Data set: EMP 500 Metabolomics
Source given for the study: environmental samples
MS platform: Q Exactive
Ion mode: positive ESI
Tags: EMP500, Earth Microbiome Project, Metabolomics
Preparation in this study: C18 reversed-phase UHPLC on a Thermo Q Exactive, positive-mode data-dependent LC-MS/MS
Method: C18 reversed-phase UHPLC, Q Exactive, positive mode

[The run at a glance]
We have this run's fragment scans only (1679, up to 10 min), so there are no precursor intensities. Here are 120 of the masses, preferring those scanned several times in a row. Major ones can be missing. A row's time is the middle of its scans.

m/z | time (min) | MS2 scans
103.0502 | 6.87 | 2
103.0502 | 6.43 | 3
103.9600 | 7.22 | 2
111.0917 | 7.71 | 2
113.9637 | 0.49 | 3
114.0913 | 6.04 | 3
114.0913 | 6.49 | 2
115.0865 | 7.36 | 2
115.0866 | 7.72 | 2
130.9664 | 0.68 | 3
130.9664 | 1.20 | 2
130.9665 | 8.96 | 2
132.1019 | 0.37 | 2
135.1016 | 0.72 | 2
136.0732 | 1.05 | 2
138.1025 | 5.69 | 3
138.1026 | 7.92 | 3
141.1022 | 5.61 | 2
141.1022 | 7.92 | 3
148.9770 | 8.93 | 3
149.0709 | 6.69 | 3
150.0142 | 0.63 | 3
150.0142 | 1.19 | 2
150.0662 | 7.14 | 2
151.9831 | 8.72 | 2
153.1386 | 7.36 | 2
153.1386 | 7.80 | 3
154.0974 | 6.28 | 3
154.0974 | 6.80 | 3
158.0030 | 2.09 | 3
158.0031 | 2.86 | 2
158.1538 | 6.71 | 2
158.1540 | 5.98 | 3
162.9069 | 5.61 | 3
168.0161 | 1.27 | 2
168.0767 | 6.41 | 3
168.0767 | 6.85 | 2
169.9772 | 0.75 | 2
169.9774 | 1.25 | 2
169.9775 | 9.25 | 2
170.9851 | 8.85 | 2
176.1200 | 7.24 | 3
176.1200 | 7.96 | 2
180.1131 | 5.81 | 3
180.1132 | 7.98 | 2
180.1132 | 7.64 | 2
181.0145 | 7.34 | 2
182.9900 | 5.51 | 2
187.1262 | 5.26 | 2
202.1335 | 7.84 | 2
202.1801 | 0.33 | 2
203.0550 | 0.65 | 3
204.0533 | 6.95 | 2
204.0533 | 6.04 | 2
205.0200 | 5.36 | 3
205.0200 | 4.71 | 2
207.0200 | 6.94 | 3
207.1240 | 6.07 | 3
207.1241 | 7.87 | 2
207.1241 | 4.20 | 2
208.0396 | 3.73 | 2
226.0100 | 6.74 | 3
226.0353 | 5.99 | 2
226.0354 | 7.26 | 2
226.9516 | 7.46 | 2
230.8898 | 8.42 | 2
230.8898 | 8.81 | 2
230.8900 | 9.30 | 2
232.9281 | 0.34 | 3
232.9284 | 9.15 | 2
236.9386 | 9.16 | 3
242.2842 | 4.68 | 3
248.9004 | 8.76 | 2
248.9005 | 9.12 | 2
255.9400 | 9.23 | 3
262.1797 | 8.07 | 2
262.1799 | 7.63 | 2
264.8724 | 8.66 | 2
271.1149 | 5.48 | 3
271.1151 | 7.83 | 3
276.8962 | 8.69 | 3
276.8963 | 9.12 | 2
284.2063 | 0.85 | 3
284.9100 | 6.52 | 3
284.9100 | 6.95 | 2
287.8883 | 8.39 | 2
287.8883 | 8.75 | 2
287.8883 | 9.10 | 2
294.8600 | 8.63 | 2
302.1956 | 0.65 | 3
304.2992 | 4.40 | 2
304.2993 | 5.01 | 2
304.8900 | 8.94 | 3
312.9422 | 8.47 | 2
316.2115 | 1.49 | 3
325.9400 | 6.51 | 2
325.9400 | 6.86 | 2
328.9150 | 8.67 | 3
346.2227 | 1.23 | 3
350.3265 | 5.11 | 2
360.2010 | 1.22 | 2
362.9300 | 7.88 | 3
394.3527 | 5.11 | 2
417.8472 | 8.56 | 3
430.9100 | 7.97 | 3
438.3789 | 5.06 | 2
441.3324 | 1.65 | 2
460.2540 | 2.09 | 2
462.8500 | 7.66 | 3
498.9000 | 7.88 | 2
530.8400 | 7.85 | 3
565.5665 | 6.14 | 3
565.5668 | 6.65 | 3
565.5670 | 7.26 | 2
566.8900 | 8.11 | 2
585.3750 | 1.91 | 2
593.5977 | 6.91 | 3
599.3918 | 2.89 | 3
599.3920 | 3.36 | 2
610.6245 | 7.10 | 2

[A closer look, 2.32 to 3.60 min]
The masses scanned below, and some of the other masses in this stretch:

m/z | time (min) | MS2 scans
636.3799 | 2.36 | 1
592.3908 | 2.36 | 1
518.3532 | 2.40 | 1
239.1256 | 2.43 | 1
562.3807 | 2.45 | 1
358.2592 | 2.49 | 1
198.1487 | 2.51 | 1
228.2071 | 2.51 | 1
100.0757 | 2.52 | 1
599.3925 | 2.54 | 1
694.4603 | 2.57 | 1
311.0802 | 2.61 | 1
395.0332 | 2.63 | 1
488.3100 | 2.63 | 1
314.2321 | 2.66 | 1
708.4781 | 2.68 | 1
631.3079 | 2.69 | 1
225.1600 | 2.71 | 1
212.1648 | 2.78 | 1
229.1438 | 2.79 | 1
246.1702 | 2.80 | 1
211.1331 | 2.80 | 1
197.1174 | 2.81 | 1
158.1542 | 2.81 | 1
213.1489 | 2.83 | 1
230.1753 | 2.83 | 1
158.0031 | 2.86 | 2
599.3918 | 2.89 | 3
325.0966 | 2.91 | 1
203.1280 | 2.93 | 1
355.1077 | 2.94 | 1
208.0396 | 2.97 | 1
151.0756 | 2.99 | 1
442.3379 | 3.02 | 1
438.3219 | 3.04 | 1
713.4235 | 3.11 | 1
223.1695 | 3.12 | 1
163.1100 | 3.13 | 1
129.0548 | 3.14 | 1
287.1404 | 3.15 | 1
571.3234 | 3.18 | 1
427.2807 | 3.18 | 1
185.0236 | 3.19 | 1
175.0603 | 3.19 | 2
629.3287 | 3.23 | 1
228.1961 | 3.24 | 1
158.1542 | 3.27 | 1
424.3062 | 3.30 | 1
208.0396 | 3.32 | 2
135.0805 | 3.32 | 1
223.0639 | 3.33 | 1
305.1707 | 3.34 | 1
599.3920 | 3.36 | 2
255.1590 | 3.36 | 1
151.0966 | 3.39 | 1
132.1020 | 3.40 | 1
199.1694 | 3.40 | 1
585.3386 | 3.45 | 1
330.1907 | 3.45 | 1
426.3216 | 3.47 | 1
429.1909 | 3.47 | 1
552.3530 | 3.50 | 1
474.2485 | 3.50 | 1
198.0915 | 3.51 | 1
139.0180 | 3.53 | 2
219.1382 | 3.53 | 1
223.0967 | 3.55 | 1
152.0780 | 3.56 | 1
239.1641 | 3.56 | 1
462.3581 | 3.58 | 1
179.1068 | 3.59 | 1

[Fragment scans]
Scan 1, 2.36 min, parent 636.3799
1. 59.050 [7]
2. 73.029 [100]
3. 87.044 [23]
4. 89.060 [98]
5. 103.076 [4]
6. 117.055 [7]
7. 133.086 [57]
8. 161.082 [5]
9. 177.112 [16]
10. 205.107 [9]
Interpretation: Likely formula C27H54O15 ([M+NH4]+, ion C27H58NO15+). Estimated probability 0.98. Likely class: Carboxylic acids and derivatives.
Annotated peaks: m/z 59.050 C3H7O+ | m/z 73.029 C3H5O2+ | m/z 87.044 C4H7O2+ | m/z 89.060 C4H9O2+ | m/z 103.076 C5H11O2+ | m/z 117.055 C5H9O3+ | m/z 133.086 C6H13O3+ | m/z 161.082 C7H13O4+ | m/z 177.112 C8H17O4+ | m/z 205.107 C9H17O5+
Ranked candidates for C27H54O15 [M+NH4]+: O=C(O)CCOCCOCCOCCOCCOCCOCCOCCOCCOCCOCCOCCOCCO, p=16% | O=COCCOCCOCCOCCOCCOCCOCCOCCOCCOCCOCCOCCOCCO (in silico), p=11% | COC(=O)COCCOCCOCCOCCOCCOCCOCCOCCOCCOCCOCCOCCO, p=7% | not listed, p=66%

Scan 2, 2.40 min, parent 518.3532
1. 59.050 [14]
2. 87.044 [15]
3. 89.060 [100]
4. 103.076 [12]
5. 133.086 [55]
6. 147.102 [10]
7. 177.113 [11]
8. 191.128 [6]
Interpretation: Likely formula C23H48O11 ([M+NH4]+, ion C23H52NO11+). Estimated probability 0.97. Likely class: Organooxygen compounds.
Annotated peaks: m/z 59.050 C3H7O+ | m/z 87.044 C4H7O2+ | m/z 89.060 C4H9O2+ | m/z 103.076 C5H11O2+ | m/z 133.086 C6H13O3+ | m/z 147.102 C7H15O3+ | m/z 177.113 C8H17O4+ | m/z 191.128 C9H19O4+

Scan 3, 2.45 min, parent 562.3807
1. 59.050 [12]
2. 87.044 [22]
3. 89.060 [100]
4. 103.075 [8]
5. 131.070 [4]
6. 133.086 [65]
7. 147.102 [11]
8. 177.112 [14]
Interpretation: Likely formula C25H52O12 ([M+NH4]+, ion C25H56NO12+). Estimated probability 0.99. Likely class: Organooxygen compounds.
Annotated peaks: m/z 59.050 C3H7O+ | m/z 87.044 C4H7O2+ | m/z 89.060 C4H9O2+ | m/z 103.075 C5H11O2+ | m/z 133.086 C6H13O3+ | m/z 147.102 C7H15O3+ | m/z 177.112 C8H17O4+
Ranked candidates for C25H52O12 [M+NH4]+: CC(C)OCCOCCOCCOCCOCCOCCOCCOCCOCCOCCOCCO, p=6% | CCOCCOCCOCCOCCOCCOCCOCCOCCOCCOCCOCCOC, p=5% | CC(COCCOCCOCCOCCOCCO)OCC(C)OCC(C)OCCOCCOCCO (in silico), p=4% | not listed, p=85%

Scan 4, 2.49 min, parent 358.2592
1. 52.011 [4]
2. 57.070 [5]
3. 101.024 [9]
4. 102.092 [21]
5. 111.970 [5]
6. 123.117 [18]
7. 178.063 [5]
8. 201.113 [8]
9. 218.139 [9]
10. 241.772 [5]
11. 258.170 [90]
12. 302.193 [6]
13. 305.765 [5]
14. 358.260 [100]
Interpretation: Likely formula C19H35NO5 ([M+H]+, ion C19H36NO5+). Estimated probability 0.92.
Annotated peaks: m/z 57.070 C4H9+ | m/z 101.024 C4H5O3+ | m/z 102.092 C5H12NO+ | m/z 123.117 C9H15+ | m/z 201.113 C10H17O4+ loss of C9H19NO | m/z 218.139 C10H20NO4+ loss of C9H16O | m/z 258.170 C13H24NO4+ loss of C6H12O | m/z 358.260 C19H36NO5+ (precursor)
Ranked candidates for C19H35NO5 [M+H]+: CCC(CC)(C(=O)OC)C(=O)OCCN1C(C)(C)CC(O)CC1(C)C, p=16% | CCCCOC(=O)CCC(=O)OCCN1C(C)(C)CC(O)CC1(C)C (in silico), p=13% | not listed, p=71%

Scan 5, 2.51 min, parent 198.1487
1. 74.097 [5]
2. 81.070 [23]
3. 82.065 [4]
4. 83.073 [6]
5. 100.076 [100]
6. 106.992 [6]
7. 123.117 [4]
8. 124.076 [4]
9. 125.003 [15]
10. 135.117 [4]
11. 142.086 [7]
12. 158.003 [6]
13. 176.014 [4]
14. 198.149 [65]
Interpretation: Ion formula C11H20NO2+; adduct and structure open. Estimated probability 0.95.
Annotated peaks: m/z 74.097 C4H12N+ loss of C7H8O2 | m/z 81.070 C6H9+ loss of C5H11NO2 | m/z 82.065 C5H8N+ loss of C6H12O2 | m/z 100.076 C5H10NO+ loss of C6H10O | m/z 142.086 C7H12NO2+ loss of C4H8 | m/z 198.149 C11H20NO2+ (precursor)

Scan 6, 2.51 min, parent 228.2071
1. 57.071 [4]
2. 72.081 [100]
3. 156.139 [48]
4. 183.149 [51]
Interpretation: Ion formula C12H26N3O+; adduct and structure open. Estimated probability 0.92.
Annotated peaks: m/z 72.081 C4H10N+ loss of C8H16N2O | m/z 156.139 C9H18NO+ loss of C3H8N2 | m/z 183.149 C10H19N2O+ loss of C2H7N

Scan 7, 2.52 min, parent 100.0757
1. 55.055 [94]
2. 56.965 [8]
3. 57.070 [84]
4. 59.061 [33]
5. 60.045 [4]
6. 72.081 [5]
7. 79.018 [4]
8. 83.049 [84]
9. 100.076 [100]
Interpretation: Ion formula C5H10NO+; adduct and structure open. Estimated probability 1.00.
Annotated peaks: m/z 55.055 C4H7+ loss of CH3NO | m/z 57.070 C4H9+ loss of HNCO | m/z 72.081 C4H10N+ loss of CO | m/z 83.049 C5H7O+ loss of NH3 | m/z 100.076 C5H10NO+ (precursor)

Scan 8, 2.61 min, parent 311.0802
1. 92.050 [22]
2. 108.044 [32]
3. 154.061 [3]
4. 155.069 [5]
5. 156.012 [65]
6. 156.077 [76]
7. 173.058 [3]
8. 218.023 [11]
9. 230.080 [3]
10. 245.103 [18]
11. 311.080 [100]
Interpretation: C12H14N4O4S, seen as [M+H]+. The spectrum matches Sulfadimethoxine, COc1cc(NS(=O)(=O)c2ccc(N)cc2)nc(OC)n1 (MSI level 2). The spectrum does not separate it from Sulfadoxine (COc1ncnc(NS(=O)(=O)c2ccc(N)cc2)c1OC). Belongs to Benzenoids > Benzene and substituted derivatives.
Annotated peaks: m/z 92.050 C6H6N+ | m/z 108.044 C6H6NO+ | m/z 154.061 C6H8N3O2+ loss of C6H7NO2S | m/z 156.012 C6H6NO2S+ loss of C6H9N3O2 | m/z 156.077 C6H10N3O2+ loss of C6H5NO2S | m/z 218.023 C6H8N3O4S+ loss of C6H7N | m/z 245.103 C12H13N4O2+ loss of H2O2S | m/z 311.080 C12H15N4O4S+ (precursor)

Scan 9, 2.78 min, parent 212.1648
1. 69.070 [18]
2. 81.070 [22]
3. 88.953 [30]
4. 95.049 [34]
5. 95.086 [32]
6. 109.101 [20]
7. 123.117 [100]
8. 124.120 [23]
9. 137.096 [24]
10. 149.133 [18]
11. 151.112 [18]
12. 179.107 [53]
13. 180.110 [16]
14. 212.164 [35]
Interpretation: Ion formula C12H22NO2+; adduct and structure open. Estimated probability 0.98.
Annotated peaks: m/z 69.070 C5H9+ loss of C7H13NO2 | m/z 81.070 C6H9+ loss of C6H13NO2 | m/z 95.049 C6H7O+ loss of C6H15NO | m/z 95.086 C7H11+ loss of C5H11NO2 | m/z 109.101 C8H13+ loss of C4H9NO2 | m/z 123.117 C9H15+ loss of C3H7NO2 | m/z 137.096 C9H13O+ loss of C3H9NO | m/z 149.133 C11H17+ loss of CH5NO2 | m/z 151.112 C10H15O+ loss of C2H7NO | m/z 212.164 C12H22NO2+ (precursor)

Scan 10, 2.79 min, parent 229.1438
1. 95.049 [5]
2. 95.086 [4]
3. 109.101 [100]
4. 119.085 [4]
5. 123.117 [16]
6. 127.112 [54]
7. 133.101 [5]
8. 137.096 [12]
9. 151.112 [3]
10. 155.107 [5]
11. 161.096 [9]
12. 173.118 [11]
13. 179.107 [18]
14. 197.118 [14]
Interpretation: Likely formula C12H20O4 ([M+H]+, ion C12H21O4+). Estimated probability 0.99. Likely class: Keto acids and derivatives.
Annotated peaks: m/z 95.049 C6H7O+ loss of C6H14O3 | m/z 95.086 C7H11+ loss of C5H10O4 | m/z 109.101 C8H13+ loss of C4H8O4 | m/z 119.085 C9H11+ | m/z 123.117 C9H15+ loss of C3H6O4 | m/z 127.112 C8H15O+ loss of C4H6O3 | m/z 133.101 C10H13+ | m/z 137.096 C9H13O+ loss of C3H8O3 | m/z 155.107 C9H15O2+ loss of C3H6O2 | m/z 161.096 C11H13O+ | m/z 173.118 C9H17O3+ loss of C3H4O | m/z 179.107 C11H15O2+ | m/z 197.118 C11H17O3+ loss of CH4O

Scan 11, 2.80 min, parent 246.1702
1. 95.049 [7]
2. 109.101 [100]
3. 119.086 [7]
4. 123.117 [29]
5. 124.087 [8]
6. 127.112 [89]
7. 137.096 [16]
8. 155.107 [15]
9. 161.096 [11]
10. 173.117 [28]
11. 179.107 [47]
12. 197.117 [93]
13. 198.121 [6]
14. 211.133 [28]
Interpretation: Appears at about the same time as scan 10, and the two masses fit one molecule, C12H20O4, as [M+H]+ there and [M+NH4]+ here. The ion is then C12H24NO4+.
Annotated peaks: m/z 95.049 C6H7O+ | m/z 109.101 C8H13+ loss of C4H11NO4 | m/z 119.086 C9H11+ | m/z 123.117 C9H15+ loss of C3H9NO4 | m/z 127.112 C8H15O+ loss of C4H9NO3 | m/z 137.096 C9H13O+ | m/z 155.107 C9H15O2+ loss of C3H9NO2 | m/z 161.096 C11H13O+ | m/z 173.117 C9H17O3+ loss of C3H7NO | m/z 179.107 C11H15O2+ | m/z 197.117 C11H17O3+ | m/z 211.133 C12H19O3+ loss of H2O + NH3

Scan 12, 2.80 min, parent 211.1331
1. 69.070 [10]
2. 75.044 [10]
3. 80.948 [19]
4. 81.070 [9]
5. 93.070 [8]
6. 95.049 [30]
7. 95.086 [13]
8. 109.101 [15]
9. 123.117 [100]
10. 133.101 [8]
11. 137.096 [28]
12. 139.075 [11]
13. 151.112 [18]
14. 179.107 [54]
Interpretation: Appears at about the same time as scan 10, and the two masses fit one molecule, C12H20O4, as [M+H]+ there and [M+H-H2O]+ here. The ion is then C12H19O3+.
Annotated peaks: m/z 69.070 C5H9+ loss of C7H10O3 | m/z 75.044 C3H7O2+ loss of C9H12O | m/z 81.070 C6H9+ loss of C6H10O3 | m/z 93.070 C7H9+ loss of C5H10O3 | m/z 95.049 C6H7O+ loss of C6H12O2 | m/z 95.086 C7H11+ loss of C5H8O3 | m/z 109.101 C8H13+ loss of C4H6O3 | m/z 123.117 C9H15+ loss of C3H4O3 | m/z 133.101 C10H13+ loss of C2H6O3 | m/z 137.096 C9H13O+ loss of C3H6O2 | m/z 139.075 C8H11O2+ loss of C4H8O | m/z 151.112 C10H15O+ loss of C2H4O2 | m/z 179.107 C11H15O2+ loss of CH4O

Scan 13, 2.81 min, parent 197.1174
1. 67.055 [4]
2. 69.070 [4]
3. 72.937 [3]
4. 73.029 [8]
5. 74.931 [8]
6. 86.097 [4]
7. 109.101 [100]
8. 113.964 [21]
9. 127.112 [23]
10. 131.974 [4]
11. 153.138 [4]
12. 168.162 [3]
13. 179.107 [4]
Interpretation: Ion formula C11H17O3+; adduct and structure open. Estimated probability 0.98.
Annotated peaks: m/z 67.055 C5H7+ loss of C6H10O3 | m/z 73.029 C3H5O2+ loss of C8H12O | m/z 109.101 C8H13+ loss of C3H4O3 | m/z 127.112 C8H15O+ loss of C3H2O2 | m/z 179.107 C11H15O2+ loss of H2O

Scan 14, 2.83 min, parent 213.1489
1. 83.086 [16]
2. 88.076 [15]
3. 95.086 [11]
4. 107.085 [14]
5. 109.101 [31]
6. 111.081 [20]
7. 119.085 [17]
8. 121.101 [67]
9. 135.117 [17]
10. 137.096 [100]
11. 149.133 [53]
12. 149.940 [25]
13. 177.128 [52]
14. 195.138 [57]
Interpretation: Ion formula C12H21O3+; adduct and structure open. Estimated probability 1.00.
Annotated peaks: m/z 83.086 C6H11+ loss of C6H10O3 | m/z 95.086 C7H11+ loss of C5H10O3 | m/z 107.085 C8H11+ loss of C4H10O3 | m/z 109.101 C8H13+ loss of C4H8O3 | m/z 111.081 C7H11O+ loss of C5H10O2 | m/z 119.085 C9H11+ | m/z 121.101 C9H13+ loss of C3H8O3 | m/z 135.117 C10H15+ loss of C2H6O3 | m/z 137.096 C9H13O+ loss of C3H8O2 | m/z 149.133 C11H17+ loss of CH2O2 + H2O | m/z 177.128 C12H17O+ loss of 2 H2O | m/z 195.138 C12H19O2+ loss of H2O

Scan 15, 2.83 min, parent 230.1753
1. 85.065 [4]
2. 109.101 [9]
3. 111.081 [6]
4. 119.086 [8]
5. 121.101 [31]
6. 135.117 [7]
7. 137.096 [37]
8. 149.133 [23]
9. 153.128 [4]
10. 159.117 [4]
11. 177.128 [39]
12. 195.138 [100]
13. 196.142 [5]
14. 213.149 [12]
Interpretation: Likely formula C12H20O3 ([M+NH4]+, ion C12H24NO3+). Estimated probability 0.97. Likely class: Lactones.
Annotated peaks: m/z 109.101 C8H13+ loss of C4H11NO3 | m/z 111.081 C7H11O+ loss of C5H13NO2 | m/z 119.086 C9H11+ | m/z 121.101 C9H13+ | m/z 135.117 C10H15+ | m/z 137.096 C9H13O+ | m/z 149.133 C11H17+ | m/z 177.128 C12H17O+ loss of 2 H2O + NH3 | m/z 195.138 C12H19O2+ loss of H2O + NH3 | m/z 213.149 C12H21O3+ loss of NH3

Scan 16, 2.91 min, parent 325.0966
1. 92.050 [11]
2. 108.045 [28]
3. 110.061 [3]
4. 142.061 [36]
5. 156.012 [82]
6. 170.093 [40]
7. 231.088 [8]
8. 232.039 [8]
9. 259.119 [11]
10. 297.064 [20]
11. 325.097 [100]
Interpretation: Likely formula C13H16N4O4S ([M+H]+, ion C13H17N4O4S+). Estimated probability 1.00. Likely class: Benzene and substituted derivatives.
Annotated peaks: m/z 92.050 C6H6N+ | m/z 108.045 C6H6NO+ | m/z 142.061 C5H8N3O2+ loss of C8H9NO2S | m/z 156.012 C6H6NO2S+ loss of C7H11N3O2 | m/z 170.093 C7H12N3O2+ loss of C6H5NO2S | m/z 231.088 C11H11N4O2+ loss of C2H6O2S | m/z 232.039 C7H10N3O4S+ loss of C6H7N | m/z 259.119 C13H15N4O2+ loss of H2O2S | m/z 297.064 C11H13N4O4S+ loss of C2H4 | m/z 325.097 C13H17N4O4S+ (precursor)
Ranked candidates for C13H16N4O4S [M+H]+: CCOc1nc(NS(=O)(=O)c2ccc(N)cc2)cc(OC)n1 (in silico), p=9% | CCOc1cc(NS(=O)(=O)c2ccc(N)cc2)nc(OC)n1 (in silico), p=5% | CCOc1cc(OC)nc(NS(=O)(=O)c2ccc(N)cc2)n1 (in silico), p=3% | not listed, p=83%

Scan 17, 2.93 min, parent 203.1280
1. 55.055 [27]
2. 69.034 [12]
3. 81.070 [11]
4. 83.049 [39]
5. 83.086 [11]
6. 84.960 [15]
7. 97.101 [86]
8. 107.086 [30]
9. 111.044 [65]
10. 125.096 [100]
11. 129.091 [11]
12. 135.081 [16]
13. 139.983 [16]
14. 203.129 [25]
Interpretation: Likely formula C10H18O4 ([M+H]+, ion C10H19O4+). Estimated probability 0.96.
Annotated peaks: m/z 55.055 C4H7+ loss of C6H12O4 | m/z 69.034 C4H5O+ loss of C6H14O3 | m/z 81.070 C6H9+ loss of C4H10O4 | m/z 83.049 C5H7O+ loss of C5H12O3 | m/z 83.086 C6H11+ loss of C4H8O4 | m/z 97.101 C7H13+ loss of C3H6O4 | m/z 107.086 C8H11+ | m/z 111.044 C6H7O2+ | m/z 125.096 C8H13O+ loss of C2H6O3 | m/z 129.091 C7H13O2+ loss of C3H6O2 | m/z 135.081 C9H11O+ | m/z 203.129 C10H19O4+ (precursor)

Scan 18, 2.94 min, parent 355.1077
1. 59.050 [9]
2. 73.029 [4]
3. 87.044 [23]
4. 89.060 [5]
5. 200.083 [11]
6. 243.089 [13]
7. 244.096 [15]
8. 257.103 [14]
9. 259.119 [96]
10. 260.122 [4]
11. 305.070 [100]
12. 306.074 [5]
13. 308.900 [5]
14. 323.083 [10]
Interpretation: Likely formula C14H18N4O5S ([M+H]+, ion C14H19N4O5S+). Estimated probability 0.95.
Annotated peaks: m/z 59.050 C3H7O+ | m/z 73.029 C3H5O2+ | m/z 87.044 C4H7O2+ | m/z 89.060 C4H9O2+ | m/z 244.096 C12H12N4O2+• | m/z 257.103 C13H13N4O2+ | m/z 259.119 C13H15N4O2+ loss of CH4O3S | m/z 305.070 C13H13N4O3S+

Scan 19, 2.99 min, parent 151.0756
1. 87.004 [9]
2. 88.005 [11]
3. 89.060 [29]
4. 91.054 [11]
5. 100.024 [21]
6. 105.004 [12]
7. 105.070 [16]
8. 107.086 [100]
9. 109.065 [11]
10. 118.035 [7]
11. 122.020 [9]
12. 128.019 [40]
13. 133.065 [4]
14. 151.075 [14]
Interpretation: Likely formula C9H10O2 ([M+H]+, ion C9H11O2+). Estimated probability 0.98.
Annotated peaks: m/z 91.054 C7H7+ loss of C2H4O2 | m/z 105.070 C8H9+ loss of CH2O2 | m/z 107.086 C8H11+ loss of CO2 | m/z 109.065 C7H9O+ loss of C2H2O | m/z 133.065 C9H9O+ loss of H2O | m/z 151.075 C9H11O2+ (precursor)

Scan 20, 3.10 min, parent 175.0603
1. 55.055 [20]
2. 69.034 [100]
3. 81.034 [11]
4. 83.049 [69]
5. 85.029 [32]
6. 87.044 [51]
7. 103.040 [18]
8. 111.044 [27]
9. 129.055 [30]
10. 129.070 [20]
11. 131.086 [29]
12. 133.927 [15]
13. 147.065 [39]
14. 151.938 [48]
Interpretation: Ion formula C7H11O5+; adduct and structure open. Estimated probability 1.00.
Annotated peaks: m/z 55.055 C4H7+ loss of C3H4O5 | m/z 69.034 C4H5O+ loss of C3H6O4 | m/z 81.034 C5H5O+ loss of C2H6O4 | m/z 83.049 C5H7O+ loss of C2H4O4 | m/z 85.029 C4H5O2+ loss of C3H6O3 | m/z 87.044 C4H7O2+ loss of C3H4O3 | m/z 103.040 C4H7O3+ loss of C3H4O2 | m/z 111.044 C6H7O2+ loss of CH2O2 + H2O | m/z 129.055 C6H9O3+ loss of CH2O2 | m/z 147.065 C6H11O4+ loss of CO

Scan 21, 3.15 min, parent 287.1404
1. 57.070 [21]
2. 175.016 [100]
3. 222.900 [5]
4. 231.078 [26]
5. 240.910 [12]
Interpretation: Likely formula C14H23O4P ([M+H]+, ion C14H24O4P+). Estimated probability 0.99.
Annotated peaks: m/z 57.070 C4H9+ | m/z 175.016 C6H8O4P+ loss of C8H16 | m/z 231.078 C10H16O4P+ loss of C4H8

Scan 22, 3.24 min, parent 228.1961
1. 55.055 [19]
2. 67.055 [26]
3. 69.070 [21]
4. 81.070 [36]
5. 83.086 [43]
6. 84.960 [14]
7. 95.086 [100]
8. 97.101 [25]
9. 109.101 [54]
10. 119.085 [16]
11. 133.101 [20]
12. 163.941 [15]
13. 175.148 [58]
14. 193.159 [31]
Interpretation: Ion formula C13H26NO2+; adduct and structure open. Estimated probability 1.00. Likely class: Fatty Acyls.
Annotated peaks: m/z 55.055 C4H7+ loss of C9H19NO2 | m/z 67.055 C5H7+ loss of C8H19NO2 | m/z 69.070 C5H9+ loss of C8H17NO2 | m/z 81.070 C6H9+ loss of C7H17NO2 | m/z 83.086 C6H11+ loss of C7H15NO2 | m/z 95.086 C7H11+ loss of C6H15NO2 | m/z 97.101 C7H13+ loss of C6H13NO2 | m/z 109.101 C8H13+ loss of C5H13NO2 | m/z 119.085 C9H11+ | m/z 133.101 C10H13+ | m/z 175.148 C13H19+ loss of 2 H2O + NH3 | m/z 193.159 C13H21O+ loss of H2O + NH3

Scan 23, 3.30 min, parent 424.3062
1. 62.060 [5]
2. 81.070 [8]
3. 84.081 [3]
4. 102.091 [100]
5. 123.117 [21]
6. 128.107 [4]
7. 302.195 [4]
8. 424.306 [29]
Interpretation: Ion formula C24H42NO5+; adduct and structure open. Estimated probability 0.99.
Annotated peaks: m/z 62.060 C2H8NO+ | m/z 81.070 C6H9+ | m/z 102.091 C5H12NO+ | m/z 123.117 C9H15+ | m/z 424.306 C24H42NO5+ (precursor)

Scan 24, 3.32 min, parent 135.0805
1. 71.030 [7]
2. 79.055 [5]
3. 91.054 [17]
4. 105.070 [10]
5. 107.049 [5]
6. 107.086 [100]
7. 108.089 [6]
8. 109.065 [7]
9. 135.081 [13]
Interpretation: Ion formula C9H11O+; adduct and structure open. Estimated probability 1.00. Likely class: Benzene and substituted derivatives.
Annotated peaks: m/z 79.055 C6H7+ loss of C3H4O | m/z 91.054 C7H7+ loss of C2H4O | m/z 105.070 C8H9+ loss of CH2O | m/z 107.049 C7H7O+ loss of C2H4 | m/z 107.086 C8H11+ loss of CO | m/z 109.065 C7H9O+ loss of C2H2 | m/z 135.081 C9H11O+ (precursor)

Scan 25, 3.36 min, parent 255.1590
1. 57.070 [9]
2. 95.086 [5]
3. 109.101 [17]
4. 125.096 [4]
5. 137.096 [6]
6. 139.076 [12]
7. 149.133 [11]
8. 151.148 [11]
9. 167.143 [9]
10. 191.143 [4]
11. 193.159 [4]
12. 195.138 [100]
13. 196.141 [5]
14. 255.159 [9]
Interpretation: Ion formula C14H23O4+; adduct and structure open. Estimated probability 0.99.
Annotated peaks: m/z 57.070 C4H9+ loss of C10H14O4 | m/z 95.086 C7H11+ loss of C7H12O4 | m/z 109.101 C8H13+ loss of C6H10O4 | m/z 125.096 C8H13O+ loss of C6H10O3 | m/z 137.096 C9H13O+ loss of C5H10O3 | m/z 139.076 C8H11O2+ loss of C6H12O2 | m/z 149.133 C11H17+ loss of C3H6O4 | m/z 151.148 C11H19+ loss of C3H4O4 | m/z 167.143 C11H19O+ loss of C3H4O3 | m/z 191.143 C13H19O+ loss of CH2O2 + H2O | m/z 195.138 C12H19O2+ loss of C2H4O2 | m/z 255.159 C14H23O4+ (precursor)

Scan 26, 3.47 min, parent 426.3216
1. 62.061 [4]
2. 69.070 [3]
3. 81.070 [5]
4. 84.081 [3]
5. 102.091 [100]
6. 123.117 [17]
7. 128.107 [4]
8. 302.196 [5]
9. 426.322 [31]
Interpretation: Ion formula probably C24H44NO5+. Estimated probability 0.81.
Annotated peaks: m/z 62.061 C2H8NO+ | m/z 81.070 C6H9+ | m/z 102.091 C5H12NO+ | m/z 123.117 C9H15+ | m/z 302.196 C15H28NO5+ loss of C9H16 | m/z 426.322 C24H44NO5+ (precursor)

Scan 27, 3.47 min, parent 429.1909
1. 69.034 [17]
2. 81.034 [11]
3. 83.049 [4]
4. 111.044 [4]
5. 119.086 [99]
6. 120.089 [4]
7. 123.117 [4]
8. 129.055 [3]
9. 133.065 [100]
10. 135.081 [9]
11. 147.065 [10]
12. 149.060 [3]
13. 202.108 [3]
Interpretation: Ion formula C24H29O7+; adduct and structure open. Estimated probability 0.94.
Annotated peaks: m/z 69.034 C4H5O+ | m/z 81.034 C5H5O+ | m/z 119.086 C9H11+ | m/z 133.065 C9H9O+ | m/z 135.081 C9H11O+ | m/z 147.065 C6H11O4+

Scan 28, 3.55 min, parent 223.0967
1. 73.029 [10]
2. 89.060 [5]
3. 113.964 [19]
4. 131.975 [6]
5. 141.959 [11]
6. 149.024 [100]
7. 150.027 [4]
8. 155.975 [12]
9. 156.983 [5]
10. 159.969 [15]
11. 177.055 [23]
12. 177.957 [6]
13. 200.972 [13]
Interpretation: C12H14O4, seen as [M+H]+; assigned to Diethyl phthalate, CCOC(=O)c1ccccc1C(=O)OCC. Estimated probability 0.93. Likely class: Benzene and substituted derivatives.
Annotated peaks: m/z 73.029 C3H5O2+ loss of C9H10O2 | m/z 89.060 C4H9O2+ loss of C8H6O2 | m/z 149.024 C8H5O3+ loss of C4H10O | m/z 177.055 C10H9O3+ loss of C2H6O
Ranked candidates for C12H14O4 [M+H]+: Diethyl phthalate, CCOC(=O)c1ccccc1C(=O)OCC, p=93% | not listed, p=7%

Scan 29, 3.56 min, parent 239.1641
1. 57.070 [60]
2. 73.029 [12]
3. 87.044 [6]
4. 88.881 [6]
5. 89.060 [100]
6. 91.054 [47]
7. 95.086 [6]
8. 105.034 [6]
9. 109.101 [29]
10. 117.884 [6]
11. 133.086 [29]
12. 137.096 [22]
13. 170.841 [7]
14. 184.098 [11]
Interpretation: Likely formula C14H22O3 ([M+H]+, ion C14H23O3+). Estimated probability 0.90.
Annotated peaks: m/z 57.070 C4H9+ loss of C10H14O3 | m/z 73.029 C3H5O2+ loss of C11H18O | m/z 87.044 C4H7O2+ loss of C10H16O | m/z 91.054 C7H7+ loss of C7H16O3 | m/z 95.086 C7H11+ loss of C7H12O3 | m/z 105.034 C7H5O+ | m/z 109.101 C8H13+ loss of C6H10O3 | m/z 137.096 C9H13O+ loss of C5H10O2

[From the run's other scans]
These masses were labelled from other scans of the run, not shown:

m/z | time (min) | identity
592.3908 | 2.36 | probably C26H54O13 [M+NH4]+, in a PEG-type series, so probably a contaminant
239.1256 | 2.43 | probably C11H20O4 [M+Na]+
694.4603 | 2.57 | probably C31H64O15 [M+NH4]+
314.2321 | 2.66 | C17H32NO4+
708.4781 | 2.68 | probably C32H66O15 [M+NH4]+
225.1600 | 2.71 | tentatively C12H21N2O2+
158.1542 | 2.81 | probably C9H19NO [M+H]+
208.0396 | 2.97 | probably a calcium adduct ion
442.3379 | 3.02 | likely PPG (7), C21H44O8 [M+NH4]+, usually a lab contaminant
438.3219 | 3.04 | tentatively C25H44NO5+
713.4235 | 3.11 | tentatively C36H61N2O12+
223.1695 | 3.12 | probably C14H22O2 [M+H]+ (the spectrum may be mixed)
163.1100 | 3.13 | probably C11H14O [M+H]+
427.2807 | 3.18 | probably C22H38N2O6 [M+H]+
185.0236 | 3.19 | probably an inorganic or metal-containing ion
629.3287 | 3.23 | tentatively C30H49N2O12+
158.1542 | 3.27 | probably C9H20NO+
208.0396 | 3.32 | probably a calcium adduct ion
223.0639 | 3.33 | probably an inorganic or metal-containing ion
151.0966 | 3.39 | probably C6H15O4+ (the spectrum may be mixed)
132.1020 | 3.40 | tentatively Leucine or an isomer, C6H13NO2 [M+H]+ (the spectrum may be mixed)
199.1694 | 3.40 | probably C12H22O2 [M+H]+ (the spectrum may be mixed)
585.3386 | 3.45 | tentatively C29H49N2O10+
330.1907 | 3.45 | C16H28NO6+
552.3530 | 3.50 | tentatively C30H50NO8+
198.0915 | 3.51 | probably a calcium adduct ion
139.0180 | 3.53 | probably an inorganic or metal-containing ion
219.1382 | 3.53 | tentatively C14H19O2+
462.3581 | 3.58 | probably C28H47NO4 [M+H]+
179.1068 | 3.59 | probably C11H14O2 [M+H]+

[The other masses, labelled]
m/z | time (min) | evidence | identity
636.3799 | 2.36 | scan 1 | probably C27H54O15 [M+NH4]+, in a PEG-type series, so probably a contaminant
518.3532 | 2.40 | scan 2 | probably C23H48O11 [M+NH4]+
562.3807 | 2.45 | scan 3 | probably C25H52O12 [M+NH4]+
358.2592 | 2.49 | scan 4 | probably C19H35NO5 [M+H]+
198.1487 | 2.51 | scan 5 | C11H20NO2+
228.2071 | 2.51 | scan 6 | C12H26N3O+
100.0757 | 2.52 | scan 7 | C5H10NO+
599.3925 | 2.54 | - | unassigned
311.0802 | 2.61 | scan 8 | putatively Sulfadimethoxine or an isomer, C12H14N4O4S [M+H]+, often an added standard
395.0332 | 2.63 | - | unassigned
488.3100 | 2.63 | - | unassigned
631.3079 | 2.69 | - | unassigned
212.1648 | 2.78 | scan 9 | C12H22NO2+
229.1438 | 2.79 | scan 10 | probably C12H20O4 [M+H]+
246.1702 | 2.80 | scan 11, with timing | probably [M+NH4]+ of the molecule that gives 229.1438 (C12H20O4)
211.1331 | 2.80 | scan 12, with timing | probably [M+H-H2O]+ of the molecule that gives 229.1438 (C12H20O4)
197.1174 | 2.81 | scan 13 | C11H17O3+
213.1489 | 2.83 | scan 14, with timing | probably [M+H]+ of the molecule that gives 230.1753 (C12H20O3)
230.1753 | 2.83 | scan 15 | probably C12H20O3 [M+NH4]+
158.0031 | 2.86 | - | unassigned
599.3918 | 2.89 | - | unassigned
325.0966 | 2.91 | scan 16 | probably C13H16N4O4S [M+H]+
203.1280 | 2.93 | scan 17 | probably C10H18O4 [M+H]+
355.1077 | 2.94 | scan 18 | probably C14H18N4O5S [M+H]+
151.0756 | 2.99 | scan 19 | probably C9H10O2 [M+H]+
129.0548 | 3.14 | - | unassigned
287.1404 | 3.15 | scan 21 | probably C14H23O4P [M+H]+
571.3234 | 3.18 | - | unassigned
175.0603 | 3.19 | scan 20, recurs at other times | C7H11O5+ (perhaps background, or a peak's tail)
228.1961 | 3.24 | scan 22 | C13H26NO2+
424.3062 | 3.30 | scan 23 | C24H42NO5+
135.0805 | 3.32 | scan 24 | C9H11O+
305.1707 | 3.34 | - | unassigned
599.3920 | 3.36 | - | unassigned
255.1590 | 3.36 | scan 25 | C14H23O4+
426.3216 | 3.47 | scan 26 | tentatively C24H44NO5+
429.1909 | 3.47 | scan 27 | C24H29O7+
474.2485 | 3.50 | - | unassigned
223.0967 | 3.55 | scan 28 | Diethyl phthalate, C12H14O4 [M+H]+, usually a lab contaminant
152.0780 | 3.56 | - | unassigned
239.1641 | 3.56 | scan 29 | probably C14H22O3 [M+H]+

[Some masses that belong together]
- At 2.79 min, 3 masses probably come from one molecule, C12H20O4: 229.1438 [M+H]+, 246.1702 [M+NH4]+ and 211.1331 [M+H-H2O]+.
- At 2.83 min, 2 masses probably come from one molecule, C12H20O3: 230.1753 [M+NH4]+ and 213.1489 [M+H]+.